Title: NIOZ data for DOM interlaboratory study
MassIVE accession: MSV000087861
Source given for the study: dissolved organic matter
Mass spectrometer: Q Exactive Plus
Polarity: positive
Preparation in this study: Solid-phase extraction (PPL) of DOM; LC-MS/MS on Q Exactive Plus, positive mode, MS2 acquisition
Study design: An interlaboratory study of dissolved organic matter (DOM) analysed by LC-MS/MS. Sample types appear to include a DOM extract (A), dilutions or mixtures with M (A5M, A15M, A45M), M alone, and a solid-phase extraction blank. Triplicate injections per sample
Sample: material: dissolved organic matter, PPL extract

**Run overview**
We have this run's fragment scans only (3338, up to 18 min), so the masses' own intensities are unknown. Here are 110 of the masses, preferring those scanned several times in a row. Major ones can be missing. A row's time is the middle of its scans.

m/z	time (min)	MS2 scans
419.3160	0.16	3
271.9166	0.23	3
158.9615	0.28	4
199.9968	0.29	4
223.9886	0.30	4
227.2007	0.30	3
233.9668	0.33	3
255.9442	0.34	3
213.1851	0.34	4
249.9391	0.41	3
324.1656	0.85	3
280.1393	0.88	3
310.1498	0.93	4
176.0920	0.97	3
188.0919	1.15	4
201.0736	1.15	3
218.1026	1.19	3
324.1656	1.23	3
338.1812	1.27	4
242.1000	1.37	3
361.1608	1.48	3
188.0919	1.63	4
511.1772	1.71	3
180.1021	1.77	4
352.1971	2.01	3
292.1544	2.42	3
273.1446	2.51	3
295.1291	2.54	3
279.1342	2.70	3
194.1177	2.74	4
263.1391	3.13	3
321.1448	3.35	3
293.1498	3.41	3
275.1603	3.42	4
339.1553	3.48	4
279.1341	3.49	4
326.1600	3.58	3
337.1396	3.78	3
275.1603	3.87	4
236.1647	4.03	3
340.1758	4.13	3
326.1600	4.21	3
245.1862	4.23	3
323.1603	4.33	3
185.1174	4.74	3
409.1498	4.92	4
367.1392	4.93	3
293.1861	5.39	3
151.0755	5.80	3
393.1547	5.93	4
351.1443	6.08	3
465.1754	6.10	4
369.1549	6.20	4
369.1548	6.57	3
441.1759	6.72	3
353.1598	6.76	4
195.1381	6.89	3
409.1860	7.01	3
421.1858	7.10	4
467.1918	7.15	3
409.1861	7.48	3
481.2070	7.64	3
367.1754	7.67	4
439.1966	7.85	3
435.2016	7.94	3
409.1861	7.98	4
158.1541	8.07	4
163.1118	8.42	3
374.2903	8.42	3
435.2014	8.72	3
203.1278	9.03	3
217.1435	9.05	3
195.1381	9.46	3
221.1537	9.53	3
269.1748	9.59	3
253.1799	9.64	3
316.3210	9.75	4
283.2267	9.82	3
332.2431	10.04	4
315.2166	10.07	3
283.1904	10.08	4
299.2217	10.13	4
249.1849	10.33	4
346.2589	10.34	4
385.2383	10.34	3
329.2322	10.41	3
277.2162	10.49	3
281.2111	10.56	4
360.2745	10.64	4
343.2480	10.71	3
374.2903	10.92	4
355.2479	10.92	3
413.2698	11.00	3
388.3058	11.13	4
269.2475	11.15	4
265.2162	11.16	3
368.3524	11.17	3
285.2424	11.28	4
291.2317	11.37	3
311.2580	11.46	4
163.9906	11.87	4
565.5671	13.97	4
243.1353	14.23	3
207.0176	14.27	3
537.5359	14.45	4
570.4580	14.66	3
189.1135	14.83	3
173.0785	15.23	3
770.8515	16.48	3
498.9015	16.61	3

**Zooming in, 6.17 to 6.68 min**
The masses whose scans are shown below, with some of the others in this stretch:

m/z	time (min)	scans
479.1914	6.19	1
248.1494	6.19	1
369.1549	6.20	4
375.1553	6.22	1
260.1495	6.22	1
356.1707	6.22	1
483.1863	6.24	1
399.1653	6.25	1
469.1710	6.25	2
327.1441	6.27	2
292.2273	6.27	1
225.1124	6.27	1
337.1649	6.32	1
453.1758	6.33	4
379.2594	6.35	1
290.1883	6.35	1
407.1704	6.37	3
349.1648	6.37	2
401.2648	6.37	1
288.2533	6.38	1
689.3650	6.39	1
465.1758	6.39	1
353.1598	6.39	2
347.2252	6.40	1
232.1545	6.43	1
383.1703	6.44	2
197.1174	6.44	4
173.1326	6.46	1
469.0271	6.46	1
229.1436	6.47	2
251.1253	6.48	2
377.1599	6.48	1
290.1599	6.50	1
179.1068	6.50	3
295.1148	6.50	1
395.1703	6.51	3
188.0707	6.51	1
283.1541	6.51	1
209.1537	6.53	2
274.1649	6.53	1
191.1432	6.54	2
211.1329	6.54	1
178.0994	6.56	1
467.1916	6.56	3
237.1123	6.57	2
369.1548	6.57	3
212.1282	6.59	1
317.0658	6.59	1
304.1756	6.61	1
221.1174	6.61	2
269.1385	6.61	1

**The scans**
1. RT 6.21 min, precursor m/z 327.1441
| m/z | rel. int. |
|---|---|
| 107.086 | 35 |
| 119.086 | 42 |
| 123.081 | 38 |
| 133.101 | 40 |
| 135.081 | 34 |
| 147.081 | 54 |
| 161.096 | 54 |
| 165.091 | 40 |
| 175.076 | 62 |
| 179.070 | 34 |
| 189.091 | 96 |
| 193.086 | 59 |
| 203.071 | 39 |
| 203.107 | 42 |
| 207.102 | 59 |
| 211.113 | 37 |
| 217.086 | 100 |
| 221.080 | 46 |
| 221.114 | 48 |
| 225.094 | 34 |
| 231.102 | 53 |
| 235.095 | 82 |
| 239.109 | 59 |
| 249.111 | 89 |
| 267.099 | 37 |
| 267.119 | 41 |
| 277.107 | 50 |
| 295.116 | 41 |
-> Ion C16H23O7+, likely [M+H]+ of C16H22O7; structure open.

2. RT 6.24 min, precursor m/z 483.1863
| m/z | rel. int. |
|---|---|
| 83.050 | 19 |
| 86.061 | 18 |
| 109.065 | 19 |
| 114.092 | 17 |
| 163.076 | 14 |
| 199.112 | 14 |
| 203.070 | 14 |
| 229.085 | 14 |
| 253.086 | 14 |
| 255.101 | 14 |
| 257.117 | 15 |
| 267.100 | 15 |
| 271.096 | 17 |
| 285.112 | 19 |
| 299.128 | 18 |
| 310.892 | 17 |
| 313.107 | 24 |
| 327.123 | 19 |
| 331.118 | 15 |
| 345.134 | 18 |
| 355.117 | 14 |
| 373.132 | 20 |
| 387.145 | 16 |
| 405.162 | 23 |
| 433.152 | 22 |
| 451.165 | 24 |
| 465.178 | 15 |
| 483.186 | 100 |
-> Ion formula C23H31O11+; adduct and structure open. This ion alone may not settle the call.

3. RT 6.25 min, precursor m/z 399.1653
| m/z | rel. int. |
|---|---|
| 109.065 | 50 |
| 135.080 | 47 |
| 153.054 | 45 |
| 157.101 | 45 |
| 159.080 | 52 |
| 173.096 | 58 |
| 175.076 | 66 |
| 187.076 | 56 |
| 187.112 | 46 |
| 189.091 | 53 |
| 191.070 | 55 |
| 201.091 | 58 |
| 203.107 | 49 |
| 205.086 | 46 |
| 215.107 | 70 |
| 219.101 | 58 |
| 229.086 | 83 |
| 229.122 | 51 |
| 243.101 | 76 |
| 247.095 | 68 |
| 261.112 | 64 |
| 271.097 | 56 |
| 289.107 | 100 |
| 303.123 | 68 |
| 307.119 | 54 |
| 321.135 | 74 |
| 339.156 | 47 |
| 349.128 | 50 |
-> Best ion formula, uncertain: C19H27O9+.

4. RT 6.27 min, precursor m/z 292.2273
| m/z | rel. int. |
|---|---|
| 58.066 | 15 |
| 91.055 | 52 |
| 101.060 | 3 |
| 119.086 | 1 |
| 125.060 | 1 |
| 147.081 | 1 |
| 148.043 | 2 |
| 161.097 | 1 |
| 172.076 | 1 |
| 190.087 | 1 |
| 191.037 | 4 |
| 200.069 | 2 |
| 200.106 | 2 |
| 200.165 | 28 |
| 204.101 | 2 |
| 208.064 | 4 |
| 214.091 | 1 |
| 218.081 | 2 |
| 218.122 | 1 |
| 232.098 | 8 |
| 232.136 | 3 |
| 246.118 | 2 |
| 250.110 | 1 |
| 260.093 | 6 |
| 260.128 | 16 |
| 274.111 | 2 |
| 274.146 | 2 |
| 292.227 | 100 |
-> Fragments with one fitting formula: 101.060 C5H9O2+, 91.055 C7H7+.

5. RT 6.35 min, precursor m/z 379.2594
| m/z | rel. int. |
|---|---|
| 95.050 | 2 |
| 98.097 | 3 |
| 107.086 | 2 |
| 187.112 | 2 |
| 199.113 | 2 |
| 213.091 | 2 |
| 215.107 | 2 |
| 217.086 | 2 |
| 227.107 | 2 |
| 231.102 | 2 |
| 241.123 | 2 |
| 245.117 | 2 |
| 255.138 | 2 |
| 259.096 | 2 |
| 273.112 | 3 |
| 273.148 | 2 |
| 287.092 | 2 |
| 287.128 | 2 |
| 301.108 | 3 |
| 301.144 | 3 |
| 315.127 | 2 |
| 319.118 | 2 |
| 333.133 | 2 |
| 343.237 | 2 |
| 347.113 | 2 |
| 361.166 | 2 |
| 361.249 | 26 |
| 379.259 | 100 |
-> Tentative formulas, best first: C21H35N2O4+ 0.91. If right, neutral C21H34N2O4, [M+H]+. Neutral losses: H2O to 361.249. Fragments with one fitting formula: 107.086 C8H11+, 98.097 C6H12N+, 95.050 C6H7O+.

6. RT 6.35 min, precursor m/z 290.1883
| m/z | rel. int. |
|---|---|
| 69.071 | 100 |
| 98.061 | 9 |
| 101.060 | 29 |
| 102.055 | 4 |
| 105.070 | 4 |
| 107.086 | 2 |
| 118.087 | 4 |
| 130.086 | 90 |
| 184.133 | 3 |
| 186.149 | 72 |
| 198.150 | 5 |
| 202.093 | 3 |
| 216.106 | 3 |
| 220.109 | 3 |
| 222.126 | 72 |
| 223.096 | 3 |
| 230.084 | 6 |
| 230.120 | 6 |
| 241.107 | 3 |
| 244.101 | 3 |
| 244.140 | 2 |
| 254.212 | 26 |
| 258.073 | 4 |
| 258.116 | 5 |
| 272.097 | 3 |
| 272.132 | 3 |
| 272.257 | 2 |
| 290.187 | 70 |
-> Tentative formulas, best first: C14H29NO3P+ 0.44; C15H29ClNO2+ 0.08. Neutral losses: HCl to 254.212, C5H8 to 222.126. Fragments with one fitting formula: 130.086 C6H12NO2+, 101.060 C5H9O2+, 98.061 C5H8NO+, 69.071 C5H9+.

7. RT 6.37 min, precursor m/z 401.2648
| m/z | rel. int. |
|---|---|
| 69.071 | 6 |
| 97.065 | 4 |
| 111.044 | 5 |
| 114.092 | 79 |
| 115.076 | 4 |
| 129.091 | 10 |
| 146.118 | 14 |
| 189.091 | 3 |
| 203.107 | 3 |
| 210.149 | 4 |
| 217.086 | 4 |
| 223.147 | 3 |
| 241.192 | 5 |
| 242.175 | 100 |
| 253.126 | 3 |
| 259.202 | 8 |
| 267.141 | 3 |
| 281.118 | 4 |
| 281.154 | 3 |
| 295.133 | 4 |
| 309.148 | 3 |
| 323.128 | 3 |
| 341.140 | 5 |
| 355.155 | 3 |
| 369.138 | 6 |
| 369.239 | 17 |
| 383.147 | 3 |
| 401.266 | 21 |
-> Tentatively COC(=O)CCCCCNC(=O)CCCCC(=O)NCCCCCC(=O)OC or a related isomer (C20H36N2O6, [M+H]+). Likely class: Fatty Acyls.

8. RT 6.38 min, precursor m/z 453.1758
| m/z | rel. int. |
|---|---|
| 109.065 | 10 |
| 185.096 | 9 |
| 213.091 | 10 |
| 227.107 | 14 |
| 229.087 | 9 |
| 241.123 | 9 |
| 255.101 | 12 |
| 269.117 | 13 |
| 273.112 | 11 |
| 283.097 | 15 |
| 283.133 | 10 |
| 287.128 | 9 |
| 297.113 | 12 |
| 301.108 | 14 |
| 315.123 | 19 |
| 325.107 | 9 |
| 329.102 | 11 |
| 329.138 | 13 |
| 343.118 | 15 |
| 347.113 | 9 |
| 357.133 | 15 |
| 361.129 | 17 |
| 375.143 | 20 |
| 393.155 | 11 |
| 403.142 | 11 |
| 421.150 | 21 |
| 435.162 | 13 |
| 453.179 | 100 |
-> Ion C22H29O10+, likely [M+H]+ of C22H28O10; structure open.

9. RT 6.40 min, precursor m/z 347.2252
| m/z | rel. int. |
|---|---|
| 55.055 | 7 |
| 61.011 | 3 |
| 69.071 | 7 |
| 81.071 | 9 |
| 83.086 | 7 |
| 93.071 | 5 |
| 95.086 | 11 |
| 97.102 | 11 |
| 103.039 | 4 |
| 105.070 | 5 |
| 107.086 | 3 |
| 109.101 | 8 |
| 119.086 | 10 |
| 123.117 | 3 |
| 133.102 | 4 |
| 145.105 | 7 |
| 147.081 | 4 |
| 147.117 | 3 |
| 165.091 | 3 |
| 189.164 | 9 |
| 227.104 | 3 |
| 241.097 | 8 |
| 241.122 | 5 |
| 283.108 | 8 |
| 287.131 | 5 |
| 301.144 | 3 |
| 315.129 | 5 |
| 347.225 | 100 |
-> Tentative formulas, best first: C18H35O4S+ 0.89. If right, neutral C18H34O4S, [M+H]+. Fragments with one fitting formula: 119.086 C9H11+, 109.101 C8H13+, 97.102 C7H13+, 95.086 C7H11+, 81.071 C6H9+.

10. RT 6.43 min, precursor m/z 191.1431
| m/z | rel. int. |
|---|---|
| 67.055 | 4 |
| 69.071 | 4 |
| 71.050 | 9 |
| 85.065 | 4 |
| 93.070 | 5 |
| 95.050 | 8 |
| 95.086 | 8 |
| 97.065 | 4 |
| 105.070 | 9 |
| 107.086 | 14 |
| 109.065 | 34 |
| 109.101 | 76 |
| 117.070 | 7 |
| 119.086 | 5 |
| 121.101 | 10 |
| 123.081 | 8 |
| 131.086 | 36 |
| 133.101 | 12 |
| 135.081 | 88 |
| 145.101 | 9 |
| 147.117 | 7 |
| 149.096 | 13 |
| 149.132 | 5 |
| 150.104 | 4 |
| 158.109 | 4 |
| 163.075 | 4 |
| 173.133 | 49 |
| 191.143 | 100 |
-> Ion formula C13H19O+; adduct and structure open. Possibly formed in the source.

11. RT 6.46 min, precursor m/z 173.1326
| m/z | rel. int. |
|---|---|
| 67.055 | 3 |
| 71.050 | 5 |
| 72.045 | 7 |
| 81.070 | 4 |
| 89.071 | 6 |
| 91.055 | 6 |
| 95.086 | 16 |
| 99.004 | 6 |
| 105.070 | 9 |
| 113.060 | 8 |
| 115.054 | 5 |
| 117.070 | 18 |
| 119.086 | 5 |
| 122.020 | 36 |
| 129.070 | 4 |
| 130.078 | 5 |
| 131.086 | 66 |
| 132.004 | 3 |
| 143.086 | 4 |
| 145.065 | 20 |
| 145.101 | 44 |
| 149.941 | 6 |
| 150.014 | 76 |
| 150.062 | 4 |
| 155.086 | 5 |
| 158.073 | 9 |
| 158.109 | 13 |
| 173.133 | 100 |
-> Ion formula C13H17+; adduct and structure open.

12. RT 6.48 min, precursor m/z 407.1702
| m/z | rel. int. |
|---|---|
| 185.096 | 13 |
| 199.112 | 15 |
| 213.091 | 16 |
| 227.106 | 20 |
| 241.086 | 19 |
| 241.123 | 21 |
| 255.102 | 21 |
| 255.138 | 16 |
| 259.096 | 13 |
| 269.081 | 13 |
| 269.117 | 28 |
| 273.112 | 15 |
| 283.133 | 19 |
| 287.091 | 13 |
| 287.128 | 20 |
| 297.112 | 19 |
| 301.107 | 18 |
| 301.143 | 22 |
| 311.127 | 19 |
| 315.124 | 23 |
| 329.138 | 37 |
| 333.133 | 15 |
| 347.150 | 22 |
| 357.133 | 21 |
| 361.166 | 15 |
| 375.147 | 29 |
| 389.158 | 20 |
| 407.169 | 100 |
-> Ion formula C21H27O8+; adduct and structure open.

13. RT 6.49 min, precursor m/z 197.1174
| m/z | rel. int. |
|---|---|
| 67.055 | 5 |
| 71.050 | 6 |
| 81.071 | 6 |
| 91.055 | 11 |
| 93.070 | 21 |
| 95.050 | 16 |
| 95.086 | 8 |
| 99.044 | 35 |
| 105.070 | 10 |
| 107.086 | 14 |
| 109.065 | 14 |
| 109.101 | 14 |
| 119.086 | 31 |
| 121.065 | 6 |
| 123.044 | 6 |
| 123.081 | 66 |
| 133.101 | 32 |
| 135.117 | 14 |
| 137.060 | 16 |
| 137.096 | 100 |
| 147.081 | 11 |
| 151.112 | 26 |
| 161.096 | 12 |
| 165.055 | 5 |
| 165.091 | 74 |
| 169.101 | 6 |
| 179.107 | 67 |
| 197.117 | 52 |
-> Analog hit: Methyl jasmonate | CCC=CCC1C(=O)CCC1CC(=O)OC | [M+H]+ | delta -28.0313 | -C2H4. (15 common, 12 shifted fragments) Likely C11H16O3, observed as [M+H]+. The scaffold is a hypothesis.

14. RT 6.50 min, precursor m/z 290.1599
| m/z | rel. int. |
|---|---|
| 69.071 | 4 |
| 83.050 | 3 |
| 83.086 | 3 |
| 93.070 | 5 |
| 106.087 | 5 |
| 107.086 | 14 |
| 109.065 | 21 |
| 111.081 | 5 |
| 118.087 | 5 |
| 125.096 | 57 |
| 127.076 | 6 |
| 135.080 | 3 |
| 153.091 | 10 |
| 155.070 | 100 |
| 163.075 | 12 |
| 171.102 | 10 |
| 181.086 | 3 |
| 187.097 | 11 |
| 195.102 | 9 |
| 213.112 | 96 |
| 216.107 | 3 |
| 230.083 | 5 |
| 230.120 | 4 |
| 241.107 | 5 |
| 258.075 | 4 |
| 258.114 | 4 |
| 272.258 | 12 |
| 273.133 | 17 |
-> Ion formula C13H24NO6+; adduct and structure open.

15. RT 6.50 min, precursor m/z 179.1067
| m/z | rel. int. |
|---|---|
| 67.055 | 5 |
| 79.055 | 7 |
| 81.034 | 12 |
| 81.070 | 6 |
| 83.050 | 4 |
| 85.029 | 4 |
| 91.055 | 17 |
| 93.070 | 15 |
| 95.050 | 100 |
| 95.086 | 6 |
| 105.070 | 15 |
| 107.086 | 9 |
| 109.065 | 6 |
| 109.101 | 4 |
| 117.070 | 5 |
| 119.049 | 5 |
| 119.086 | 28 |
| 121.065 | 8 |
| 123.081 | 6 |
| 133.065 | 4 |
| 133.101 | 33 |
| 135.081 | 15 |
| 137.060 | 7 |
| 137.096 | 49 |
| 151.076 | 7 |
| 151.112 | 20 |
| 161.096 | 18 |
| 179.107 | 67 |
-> Ion formula C11H15O2+; adduct and structure open.

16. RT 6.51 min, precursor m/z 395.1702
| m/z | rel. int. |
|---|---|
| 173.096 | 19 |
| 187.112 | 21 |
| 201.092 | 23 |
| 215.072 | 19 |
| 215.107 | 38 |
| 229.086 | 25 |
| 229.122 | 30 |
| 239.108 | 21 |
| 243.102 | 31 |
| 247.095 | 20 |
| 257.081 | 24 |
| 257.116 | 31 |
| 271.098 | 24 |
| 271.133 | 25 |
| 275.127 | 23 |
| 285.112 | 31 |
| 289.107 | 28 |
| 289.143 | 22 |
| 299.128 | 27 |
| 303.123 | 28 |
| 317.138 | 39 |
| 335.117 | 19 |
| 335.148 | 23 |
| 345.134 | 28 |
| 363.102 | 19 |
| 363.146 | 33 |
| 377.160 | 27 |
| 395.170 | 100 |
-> Ion C20H27O8+, likely [M+H]+ of C20H26O8; structure open.

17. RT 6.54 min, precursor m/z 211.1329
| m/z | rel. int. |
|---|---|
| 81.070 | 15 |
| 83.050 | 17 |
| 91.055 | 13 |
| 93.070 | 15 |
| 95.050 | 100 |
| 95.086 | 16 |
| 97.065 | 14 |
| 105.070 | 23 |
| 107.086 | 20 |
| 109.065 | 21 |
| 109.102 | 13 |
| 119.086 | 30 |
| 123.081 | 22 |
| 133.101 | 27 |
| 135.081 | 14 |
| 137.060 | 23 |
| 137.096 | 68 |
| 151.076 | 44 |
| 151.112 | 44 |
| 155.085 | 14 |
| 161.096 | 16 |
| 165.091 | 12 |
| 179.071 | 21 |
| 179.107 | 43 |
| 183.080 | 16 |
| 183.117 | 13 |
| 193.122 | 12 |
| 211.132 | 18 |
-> Ion C12H19O3+, likely [M+H]+ of C12H18O3; structure open.

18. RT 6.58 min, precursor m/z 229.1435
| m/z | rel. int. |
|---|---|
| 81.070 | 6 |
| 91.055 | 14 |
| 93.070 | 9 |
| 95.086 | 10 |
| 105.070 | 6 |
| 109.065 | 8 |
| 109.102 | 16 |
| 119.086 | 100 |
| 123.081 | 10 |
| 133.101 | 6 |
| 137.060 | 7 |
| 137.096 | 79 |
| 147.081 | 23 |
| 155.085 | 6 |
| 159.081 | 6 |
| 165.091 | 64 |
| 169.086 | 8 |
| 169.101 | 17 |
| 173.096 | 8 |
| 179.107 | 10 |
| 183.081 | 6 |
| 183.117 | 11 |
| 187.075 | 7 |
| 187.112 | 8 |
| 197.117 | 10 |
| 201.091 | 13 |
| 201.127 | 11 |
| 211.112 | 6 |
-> Ion C12H21O4+, likely [M+H]+ of C12H20O4; structure open.

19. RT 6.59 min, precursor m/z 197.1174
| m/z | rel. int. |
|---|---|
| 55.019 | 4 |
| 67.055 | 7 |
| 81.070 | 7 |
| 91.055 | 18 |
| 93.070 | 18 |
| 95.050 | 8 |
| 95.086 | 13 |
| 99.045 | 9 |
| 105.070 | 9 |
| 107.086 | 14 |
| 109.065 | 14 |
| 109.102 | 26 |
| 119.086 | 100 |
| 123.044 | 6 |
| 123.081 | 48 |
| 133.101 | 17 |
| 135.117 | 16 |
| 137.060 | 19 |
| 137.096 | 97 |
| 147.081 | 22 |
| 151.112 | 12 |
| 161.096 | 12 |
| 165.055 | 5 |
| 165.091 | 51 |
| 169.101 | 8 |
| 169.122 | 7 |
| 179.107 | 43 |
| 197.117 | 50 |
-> Level 3: related to the [M+H]+ ion of Methyl jasmonate, CCC=CCC1C(=O)CCC1CC(=O)OC, with -C2H4 (-28.0313 Da). (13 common, 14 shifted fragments) Likely C11H16O3, observed as [M+H]+. The link is tentative.

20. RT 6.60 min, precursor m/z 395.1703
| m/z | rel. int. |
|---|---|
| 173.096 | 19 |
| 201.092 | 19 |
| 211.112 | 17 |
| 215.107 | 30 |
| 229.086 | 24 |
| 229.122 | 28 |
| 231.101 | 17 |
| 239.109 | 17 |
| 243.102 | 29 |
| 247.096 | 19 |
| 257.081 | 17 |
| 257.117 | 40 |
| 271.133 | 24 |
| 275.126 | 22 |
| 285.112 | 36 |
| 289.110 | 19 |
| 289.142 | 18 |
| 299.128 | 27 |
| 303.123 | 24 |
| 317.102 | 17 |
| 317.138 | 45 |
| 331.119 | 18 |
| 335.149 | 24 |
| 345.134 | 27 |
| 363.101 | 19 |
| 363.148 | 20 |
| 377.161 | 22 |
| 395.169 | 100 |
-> Ion C20H27O8+, likely [M+H]+ of C20H26O8; structure open.

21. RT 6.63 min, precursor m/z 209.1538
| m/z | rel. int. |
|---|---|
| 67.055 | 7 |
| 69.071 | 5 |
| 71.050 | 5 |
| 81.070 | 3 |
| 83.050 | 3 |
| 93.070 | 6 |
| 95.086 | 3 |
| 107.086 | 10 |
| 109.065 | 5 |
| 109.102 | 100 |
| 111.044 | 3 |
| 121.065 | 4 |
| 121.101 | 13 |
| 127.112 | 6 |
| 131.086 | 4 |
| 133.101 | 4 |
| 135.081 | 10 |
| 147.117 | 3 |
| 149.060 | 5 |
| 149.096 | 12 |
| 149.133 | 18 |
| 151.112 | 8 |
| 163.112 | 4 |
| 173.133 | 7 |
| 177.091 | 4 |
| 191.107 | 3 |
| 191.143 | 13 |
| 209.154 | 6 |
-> Ion formula C13H21O2+; adduct and structure open.

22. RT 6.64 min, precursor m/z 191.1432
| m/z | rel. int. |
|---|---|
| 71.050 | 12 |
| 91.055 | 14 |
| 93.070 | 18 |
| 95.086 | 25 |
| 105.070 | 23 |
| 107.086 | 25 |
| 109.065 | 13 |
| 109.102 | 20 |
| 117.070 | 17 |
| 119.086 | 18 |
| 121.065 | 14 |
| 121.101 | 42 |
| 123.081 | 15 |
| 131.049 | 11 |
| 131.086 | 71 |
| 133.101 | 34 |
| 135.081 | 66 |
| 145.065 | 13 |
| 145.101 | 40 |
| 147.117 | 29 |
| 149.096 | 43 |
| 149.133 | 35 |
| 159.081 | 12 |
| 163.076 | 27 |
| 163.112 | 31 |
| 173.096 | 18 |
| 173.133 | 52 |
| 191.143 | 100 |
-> Ion formula C13H19O+; adduct and structure open.

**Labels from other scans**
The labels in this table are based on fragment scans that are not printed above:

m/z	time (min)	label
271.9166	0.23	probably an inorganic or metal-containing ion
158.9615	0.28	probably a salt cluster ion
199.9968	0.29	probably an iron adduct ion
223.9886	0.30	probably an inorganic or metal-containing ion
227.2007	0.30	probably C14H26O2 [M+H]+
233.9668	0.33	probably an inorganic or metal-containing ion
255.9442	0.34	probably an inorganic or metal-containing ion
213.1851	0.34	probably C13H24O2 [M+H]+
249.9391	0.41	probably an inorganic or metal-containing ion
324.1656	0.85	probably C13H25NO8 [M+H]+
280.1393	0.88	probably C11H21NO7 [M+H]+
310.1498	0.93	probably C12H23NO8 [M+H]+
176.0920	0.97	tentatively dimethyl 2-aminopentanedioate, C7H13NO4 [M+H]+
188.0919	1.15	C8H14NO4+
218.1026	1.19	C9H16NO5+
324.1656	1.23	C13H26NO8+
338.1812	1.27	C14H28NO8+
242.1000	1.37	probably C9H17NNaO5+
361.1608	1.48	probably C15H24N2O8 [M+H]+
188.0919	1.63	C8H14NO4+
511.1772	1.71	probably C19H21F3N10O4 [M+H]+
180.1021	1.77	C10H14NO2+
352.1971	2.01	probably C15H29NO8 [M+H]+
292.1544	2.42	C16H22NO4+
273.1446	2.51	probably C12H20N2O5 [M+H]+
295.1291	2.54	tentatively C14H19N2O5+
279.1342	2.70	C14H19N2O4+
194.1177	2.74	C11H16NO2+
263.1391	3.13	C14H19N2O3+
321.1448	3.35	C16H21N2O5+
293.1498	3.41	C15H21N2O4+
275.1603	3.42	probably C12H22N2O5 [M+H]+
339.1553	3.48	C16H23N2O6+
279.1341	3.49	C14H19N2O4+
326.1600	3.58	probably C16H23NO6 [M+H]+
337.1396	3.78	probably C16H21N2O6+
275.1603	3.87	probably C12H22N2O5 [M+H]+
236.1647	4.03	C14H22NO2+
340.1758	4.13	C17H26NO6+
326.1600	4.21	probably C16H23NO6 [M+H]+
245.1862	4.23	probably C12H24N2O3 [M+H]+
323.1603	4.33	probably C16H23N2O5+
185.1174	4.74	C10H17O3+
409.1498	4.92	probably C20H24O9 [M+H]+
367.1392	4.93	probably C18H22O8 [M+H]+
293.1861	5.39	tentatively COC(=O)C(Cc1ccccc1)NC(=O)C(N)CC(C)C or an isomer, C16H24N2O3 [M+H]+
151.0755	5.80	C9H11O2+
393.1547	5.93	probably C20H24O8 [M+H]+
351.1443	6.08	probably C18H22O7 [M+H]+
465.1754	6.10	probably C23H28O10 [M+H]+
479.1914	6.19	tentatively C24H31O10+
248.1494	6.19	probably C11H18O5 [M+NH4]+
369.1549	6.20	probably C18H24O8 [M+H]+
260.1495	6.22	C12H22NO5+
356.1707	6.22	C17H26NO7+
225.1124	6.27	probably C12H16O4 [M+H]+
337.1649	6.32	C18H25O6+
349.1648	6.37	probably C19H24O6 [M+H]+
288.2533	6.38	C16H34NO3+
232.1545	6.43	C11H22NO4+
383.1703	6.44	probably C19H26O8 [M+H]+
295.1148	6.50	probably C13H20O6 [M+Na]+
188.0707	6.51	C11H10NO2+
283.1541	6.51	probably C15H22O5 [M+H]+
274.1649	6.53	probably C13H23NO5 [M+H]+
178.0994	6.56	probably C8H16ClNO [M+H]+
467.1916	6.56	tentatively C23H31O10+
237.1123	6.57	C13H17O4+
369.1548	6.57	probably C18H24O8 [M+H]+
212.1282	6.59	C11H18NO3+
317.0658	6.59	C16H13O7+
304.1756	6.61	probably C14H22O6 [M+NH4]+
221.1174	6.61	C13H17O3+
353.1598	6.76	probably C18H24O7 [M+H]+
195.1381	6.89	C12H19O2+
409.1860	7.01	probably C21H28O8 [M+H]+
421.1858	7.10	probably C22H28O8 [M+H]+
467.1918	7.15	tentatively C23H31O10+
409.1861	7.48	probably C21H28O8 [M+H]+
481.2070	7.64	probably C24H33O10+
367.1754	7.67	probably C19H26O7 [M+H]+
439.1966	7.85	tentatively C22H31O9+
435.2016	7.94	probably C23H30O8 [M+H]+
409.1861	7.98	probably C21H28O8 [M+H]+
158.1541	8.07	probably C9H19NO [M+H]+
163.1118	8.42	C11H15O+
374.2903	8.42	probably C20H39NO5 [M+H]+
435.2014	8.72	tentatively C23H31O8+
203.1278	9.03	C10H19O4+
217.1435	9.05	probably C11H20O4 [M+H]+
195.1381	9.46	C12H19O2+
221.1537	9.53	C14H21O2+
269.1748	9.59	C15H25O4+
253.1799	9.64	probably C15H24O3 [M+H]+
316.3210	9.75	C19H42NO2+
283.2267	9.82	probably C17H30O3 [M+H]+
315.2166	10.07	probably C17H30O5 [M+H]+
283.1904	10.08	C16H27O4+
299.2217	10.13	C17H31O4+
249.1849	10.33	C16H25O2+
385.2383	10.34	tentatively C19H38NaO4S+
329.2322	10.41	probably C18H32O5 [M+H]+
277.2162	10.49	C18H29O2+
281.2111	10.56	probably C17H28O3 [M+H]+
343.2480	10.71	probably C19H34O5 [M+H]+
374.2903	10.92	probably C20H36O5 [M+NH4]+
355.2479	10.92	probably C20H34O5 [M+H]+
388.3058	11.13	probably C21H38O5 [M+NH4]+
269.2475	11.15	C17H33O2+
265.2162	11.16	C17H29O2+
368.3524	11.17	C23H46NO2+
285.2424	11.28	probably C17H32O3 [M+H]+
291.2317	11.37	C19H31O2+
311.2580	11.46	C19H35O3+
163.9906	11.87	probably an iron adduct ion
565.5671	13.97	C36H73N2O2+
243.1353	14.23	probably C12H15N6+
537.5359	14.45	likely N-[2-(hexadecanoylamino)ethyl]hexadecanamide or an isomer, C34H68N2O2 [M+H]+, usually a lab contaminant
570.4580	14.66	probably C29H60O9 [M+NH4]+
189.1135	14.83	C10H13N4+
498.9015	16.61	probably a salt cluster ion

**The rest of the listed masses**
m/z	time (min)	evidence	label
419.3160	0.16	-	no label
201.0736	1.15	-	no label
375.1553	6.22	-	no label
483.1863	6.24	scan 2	probably C23H31O11+
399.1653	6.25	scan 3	tentatively C19H27O9+
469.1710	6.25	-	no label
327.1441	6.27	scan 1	probably C16H22O7 [M+H]+
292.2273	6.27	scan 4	no label
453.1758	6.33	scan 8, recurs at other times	probably C22H28O10 [M+H]+ (perhaps background, or a peak's tail)
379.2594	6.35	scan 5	no label
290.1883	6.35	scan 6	no label
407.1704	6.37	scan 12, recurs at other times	probably C21H27O8+ (perhaps background, or a peak's tail)
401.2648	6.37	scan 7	tentatively COC(=O)CCCCCNC(=O)CCCCC(=O)NCCCCCC(=O)OC or an isomer, C20H36N2O6 [M+H]+, usually a lab contaminant
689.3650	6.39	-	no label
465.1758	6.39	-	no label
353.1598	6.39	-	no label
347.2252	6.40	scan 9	no label
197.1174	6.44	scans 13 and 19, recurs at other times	probably C11H16O3 [M+H]+ (perhaps background, or a peak's tail)
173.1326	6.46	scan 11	C13H17+
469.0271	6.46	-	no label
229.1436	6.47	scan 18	probably C12H20O4 [M+H]+
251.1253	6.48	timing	probably [M+Na]+ of the molecule that gives 229.1436 (C12H20O4)
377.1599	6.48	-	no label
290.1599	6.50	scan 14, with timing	probably [M+NH4]+ of the molecule that gives 295.1148 (C13H20O6)
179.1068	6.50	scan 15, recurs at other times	C11H15O2+ (perhaps background, or a peak's tail)
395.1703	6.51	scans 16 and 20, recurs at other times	probably C20H26O8 [M+H]+ (perhaps background, or a peak's tail)
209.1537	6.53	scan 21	C13H21O2+
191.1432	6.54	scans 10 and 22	C13H19O+
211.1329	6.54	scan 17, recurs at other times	probably C12H18O3 [M+H]+ (perhaps background, or a peak's tail)
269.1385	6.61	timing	probably [M+H-H2O]+ of the molecule that gives 304.1756 (C14H22O6)
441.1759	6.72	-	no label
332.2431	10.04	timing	probably [M+NH4]+ of the molecule that gives 315.2166 (C17H30O5)
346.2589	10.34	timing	probably [M+NH4]+ of the molecule that gives 329.2322 (C18H32O5)
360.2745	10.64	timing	probably [M+NH4]+ of the molecule that gives 343.2480 (C19H34O5)
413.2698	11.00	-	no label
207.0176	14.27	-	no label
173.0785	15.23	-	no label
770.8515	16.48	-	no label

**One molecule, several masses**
- At 6.47 min, 2 masses probably come from one molecule, C12H20O4: 229.1436 [M+H]+ and 251.1253 [M+Na]+.
- At 6.50 min, 2 masses probably come from one molecule, C13H20O6: 295.1148 [M+Na]+ and 290.1599 [M+NH4]+.
- At 6.61 min, 2 masses probably come from one molecule, C14H22O6: 304.1756 [M+NH4]+ and 269.1385 [M+H-H2O]+.
- At 10.07 min, 2 masses probably come from one molecule, C17H30O5: 315.2166 [M+H]+ and 332.2431 [M+NH4]+.
- At 10.41 min, 2 masses probably come from one molecule, C18H32O5: 329.2322 [M+H]+ and 346.2589 [M+NH4]+.
- At 10.71 min, 2 masses probably come from one molecule, C19H34O5: 343.2480 [M+H]+ and 360.2745 [M+NH4]+.